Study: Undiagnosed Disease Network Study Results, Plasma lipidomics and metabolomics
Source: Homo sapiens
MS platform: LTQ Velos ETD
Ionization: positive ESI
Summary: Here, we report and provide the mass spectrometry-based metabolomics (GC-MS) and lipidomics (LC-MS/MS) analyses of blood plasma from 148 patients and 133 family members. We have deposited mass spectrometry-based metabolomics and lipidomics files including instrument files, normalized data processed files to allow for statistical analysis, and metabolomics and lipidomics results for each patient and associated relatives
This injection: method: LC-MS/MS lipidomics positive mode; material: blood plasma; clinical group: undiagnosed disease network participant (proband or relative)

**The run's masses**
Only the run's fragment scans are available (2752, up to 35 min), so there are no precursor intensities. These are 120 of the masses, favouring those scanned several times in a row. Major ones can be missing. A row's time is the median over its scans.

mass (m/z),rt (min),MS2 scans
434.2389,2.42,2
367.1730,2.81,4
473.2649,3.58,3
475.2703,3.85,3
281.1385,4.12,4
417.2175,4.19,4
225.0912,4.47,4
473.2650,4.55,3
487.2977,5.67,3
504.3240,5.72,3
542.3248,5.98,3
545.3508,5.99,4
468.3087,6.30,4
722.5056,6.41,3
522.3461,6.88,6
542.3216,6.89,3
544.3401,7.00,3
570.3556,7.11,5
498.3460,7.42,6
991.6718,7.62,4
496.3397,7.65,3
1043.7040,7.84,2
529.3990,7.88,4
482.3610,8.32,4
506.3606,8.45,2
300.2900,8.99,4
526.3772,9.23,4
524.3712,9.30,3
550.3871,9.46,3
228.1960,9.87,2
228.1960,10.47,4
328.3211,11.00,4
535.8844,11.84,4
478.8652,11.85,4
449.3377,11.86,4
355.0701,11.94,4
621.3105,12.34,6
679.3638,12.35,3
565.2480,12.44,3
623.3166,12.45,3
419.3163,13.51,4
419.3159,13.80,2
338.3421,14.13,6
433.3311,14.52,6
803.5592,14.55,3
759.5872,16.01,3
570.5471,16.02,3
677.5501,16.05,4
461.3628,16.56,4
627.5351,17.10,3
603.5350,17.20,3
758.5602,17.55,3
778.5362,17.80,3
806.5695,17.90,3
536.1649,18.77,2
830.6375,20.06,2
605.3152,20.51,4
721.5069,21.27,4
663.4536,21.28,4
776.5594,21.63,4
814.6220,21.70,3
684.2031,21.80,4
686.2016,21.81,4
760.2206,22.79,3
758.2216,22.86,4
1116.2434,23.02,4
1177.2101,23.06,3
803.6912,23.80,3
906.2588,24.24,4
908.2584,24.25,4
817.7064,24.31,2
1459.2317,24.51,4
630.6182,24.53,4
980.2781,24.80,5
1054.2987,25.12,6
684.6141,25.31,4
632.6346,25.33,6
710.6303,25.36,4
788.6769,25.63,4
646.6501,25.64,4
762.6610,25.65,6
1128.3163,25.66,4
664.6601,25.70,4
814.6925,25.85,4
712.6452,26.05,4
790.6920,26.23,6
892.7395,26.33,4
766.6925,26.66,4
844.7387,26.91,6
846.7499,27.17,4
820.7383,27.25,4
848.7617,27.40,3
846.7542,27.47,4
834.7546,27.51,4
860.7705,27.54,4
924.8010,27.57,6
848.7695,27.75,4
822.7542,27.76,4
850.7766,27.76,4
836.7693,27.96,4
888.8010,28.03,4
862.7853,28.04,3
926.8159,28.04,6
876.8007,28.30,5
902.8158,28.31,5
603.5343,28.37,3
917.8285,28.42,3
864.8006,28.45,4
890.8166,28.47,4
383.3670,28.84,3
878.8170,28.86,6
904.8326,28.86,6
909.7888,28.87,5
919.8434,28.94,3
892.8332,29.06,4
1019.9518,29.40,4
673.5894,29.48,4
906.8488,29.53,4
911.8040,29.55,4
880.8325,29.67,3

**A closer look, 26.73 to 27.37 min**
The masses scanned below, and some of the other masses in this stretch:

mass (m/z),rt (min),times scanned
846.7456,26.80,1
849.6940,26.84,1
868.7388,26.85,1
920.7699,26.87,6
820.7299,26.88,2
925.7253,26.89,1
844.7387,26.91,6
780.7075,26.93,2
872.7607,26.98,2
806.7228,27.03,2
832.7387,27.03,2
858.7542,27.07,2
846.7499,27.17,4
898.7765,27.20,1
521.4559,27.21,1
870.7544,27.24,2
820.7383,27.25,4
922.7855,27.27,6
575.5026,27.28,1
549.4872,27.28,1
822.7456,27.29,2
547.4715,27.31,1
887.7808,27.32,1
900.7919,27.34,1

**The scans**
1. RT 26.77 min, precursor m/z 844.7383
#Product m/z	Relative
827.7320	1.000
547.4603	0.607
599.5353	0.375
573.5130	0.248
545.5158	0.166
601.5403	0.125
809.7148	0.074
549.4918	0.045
Composition C53H98NO6+; not identified further. A better scan would help confirm this.

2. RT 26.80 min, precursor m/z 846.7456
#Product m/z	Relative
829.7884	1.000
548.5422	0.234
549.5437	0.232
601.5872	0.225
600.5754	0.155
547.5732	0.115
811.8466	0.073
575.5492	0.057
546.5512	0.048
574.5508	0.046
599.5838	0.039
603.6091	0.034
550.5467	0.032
Composition C53H98NO6+; not identified further. The selected precursor is its M+2 isotope peak.

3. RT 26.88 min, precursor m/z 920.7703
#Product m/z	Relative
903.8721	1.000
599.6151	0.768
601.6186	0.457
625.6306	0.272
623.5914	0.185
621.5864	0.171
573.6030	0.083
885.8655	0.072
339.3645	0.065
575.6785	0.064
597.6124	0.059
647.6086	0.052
Tentative composition C59H102NO6+.
Fragment ions:
599.6151 = C42H79O+
621.5864 = C43H75NO+•
625.6306 = C44H81O+

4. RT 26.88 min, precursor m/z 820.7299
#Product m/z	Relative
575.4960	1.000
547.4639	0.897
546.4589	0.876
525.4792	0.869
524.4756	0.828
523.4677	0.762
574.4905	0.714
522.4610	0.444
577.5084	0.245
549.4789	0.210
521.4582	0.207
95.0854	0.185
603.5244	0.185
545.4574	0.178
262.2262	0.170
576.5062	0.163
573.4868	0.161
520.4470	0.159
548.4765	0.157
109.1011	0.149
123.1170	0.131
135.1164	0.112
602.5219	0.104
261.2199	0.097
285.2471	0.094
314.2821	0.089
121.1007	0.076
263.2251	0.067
Tentative composition C51H96NO6+. The selected precursor is its M+2 isotope peak.

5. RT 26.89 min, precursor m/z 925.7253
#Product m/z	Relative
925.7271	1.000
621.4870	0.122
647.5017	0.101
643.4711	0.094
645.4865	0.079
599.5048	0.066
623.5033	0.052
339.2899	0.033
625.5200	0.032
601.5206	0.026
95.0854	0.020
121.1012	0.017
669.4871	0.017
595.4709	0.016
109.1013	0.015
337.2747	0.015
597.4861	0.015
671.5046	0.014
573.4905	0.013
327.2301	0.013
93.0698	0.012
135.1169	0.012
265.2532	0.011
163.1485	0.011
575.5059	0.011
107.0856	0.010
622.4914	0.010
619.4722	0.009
Tentative composition C59H98NaO6+.
Fragment ions:
93.0698 = C7H9+
95.0854 = C7H11+
107.0856 = C8H11+
109.1013 = C8H13+
121.1012 = C9H13+
135.1169 = C10H15+
163.1485 = C12H19+
265.2532 = C18H33O+
327.2301 = C20H32NaO2+
337.2747 = C21H37O3+
339.2899 = C21H39O3+
573.4905 = C37H65O4+
575.5059 = C37H67O4+
599.5048 = C39H67O4+
601.5206 = C39H69O4+
669.4871 = C43H66NaO4+
925.7271 = C59H98NaO6+ (precursor)

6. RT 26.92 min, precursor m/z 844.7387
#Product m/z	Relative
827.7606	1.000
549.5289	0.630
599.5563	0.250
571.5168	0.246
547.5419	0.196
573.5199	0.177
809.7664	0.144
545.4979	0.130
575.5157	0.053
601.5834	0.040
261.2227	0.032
Tentative composition C53H98NO6+.

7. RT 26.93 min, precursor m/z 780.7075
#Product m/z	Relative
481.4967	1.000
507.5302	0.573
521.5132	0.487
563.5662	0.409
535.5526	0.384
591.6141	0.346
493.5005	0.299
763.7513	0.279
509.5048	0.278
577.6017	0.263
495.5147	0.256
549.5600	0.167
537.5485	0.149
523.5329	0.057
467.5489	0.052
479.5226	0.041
Tentative composition C48H94NO6+.

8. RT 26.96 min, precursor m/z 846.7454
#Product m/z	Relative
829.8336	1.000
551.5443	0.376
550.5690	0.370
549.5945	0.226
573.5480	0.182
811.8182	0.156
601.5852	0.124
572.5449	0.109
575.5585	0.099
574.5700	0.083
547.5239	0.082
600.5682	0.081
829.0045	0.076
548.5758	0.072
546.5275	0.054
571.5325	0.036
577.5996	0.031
Composition C53H98NO6+; not identified further. The selected precursor is its M+2 isotope peak.

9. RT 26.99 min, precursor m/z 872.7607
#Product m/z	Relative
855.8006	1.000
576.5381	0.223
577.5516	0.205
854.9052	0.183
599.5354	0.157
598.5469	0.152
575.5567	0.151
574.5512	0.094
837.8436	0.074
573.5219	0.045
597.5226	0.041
Composition C55H100NO6+; not identified further. The selected precursor is its M+2 isotope peak.

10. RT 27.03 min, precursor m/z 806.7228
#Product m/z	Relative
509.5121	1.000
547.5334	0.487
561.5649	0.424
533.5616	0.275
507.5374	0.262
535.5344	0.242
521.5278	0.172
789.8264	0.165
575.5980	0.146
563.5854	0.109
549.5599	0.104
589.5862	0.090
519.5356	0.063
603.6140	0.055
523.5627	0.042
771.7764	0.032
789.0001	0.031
Composition C50H96NO6+; not identified further. A better scan would help confirm this.

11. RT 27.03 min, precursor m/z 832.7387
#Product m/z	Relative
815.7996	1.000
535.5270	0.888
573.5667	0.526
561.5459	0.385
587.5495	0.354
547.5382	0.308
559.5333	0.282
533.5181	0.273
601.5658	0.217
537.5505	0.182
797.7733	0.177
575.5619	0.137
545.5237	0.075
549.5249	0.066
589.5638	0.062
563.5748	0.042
Tentative composition C52H98NO6+.

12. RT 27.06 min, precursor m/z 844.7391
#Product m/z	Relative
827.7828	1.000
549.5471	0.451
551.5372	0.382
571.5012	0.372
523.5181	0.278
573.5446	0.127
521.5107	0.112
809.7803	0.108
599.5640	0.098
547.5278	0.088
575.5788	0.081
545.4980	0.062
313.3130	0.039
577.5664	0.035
Tentative composition C53H98NO6+.

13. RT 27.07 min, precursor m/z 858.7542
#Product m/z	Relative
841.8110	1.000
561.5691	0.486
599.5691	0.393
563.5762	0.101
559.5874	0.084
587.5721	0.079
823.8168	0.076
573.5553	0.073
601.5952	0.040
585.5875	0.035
Tentative composition C54H100NO6+. A better scan would help confirm this. Some main peaks are unassigned, so the spectrum may be mixed.

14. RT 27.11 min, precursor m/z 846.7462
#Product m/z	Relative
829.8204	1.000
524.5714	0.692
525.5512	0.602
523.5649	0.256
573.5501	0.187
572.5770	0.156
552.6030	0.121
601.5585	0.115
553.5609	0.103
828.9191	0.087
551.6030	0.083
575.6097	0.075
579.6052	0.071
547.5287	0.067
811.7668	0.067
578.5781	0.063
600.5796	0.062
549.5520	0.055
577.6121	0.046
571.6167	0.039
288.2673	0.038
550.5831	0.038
Composition C53H98NO6+; not identified further. The selected precursor is its M+2 isotope peak.

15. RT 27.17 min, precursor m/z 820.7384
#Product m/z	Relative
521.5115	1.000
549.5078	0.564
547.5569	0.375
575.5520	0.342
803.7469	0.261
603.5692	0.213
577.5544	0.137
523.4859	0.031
Composition C51H98NO6+; not identified further. A better scan would help confirm this.

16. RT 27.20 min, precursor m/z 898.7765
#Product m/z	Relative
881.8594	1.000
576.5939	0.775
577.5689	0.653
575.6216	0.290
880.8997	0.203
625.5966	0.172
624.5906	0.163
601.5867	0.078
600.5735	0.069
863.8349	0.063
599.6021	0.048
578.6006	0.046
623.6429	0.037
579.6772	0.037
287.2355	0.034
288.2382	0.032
Tentative composition C57H102NO6+. The selected precursor is its M+2 isotope peak.

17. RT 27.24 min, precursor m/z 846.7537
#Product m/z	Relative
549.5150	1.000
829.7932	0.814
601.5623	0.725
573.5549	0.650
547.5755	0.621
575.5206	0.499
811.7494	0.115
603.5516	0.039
Composition C53H100NO6+; not identified further. A better scan would help confirm this.

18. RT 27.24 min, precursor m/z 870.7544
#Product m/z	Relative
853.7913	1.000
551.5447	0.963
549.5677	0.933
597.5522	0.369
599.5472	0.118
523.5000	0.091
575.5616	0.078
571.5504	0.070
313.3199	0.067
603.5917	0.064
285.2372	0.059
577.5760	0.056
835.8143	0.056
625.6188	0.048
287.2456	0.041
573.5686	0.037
Tentative composition C55H100NO6+.

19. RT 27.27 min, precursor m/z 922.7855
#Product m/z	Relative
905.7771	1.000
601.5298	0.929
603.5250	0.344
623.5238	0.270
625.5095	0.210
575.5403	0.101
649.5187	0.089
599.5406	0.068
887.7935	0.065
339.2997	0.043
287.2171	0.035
Composition C59H104NO6+; not identified further. Class: Glycerolipids.
Fragment ions:
575.5403 = C38H71O3+
599.5406 = C40H71O3+
603.5250 = C38H69NO4+•
623.5238 = C38H71O6+
625.5095 = C40H67NO4+•
649.5187 = C43H69O4+

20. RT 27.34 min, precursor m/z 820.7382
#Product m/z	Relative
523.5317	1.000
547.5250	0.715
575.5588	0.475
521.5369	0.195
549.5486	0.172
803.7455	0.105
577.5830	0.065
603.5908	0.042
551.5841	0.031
Composition C51H98NO6+; not identified further. A better scan would help confirm this.

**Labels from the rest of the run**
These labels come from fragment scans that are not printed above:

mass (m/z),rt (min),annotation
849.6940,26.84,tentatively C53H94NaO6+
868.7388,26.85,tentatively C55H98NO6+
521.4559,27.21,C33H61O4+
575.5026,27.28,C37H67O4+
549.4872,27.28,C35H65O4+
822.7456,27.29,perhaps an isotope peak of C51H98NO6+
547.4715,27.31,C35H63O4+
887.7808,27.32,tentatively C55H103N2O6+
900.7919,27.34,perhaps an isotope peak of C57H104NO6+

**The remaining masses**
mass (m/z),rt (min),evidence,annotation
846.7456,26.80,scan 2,perhaps an isotope peak of C53H98NO6+
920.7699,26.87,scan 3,tentatively C59H102NO6+
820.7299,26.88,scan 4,perhaps an isotope peak of C51H96NO6+
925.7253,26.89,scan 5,tentatively C59H98NaO6+
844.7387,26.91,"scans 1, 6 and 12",probably C53H98NO6+
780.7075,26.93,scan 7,tentatively C48H94NO6+
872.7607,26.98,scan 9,perhaps an isotope peak of C55H100NO6+
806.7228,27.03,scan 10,probably C50H96NO6+
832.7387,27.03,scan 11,tentatively C52H98NO6+
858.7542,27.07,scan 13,tentatively C54H100NO6+ (the spectrum may be mixed)
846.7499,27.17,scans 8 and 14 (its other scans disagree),perhaps an isotope peak of C53H98NO6+
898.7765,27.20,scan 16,perhaps an isotope peak of C57H102NO6+
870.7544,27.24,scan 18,tentatively C55H100NO6+
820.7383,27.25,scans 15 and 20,probably C51H98NO6+
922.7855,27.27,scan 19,C59H104NO6+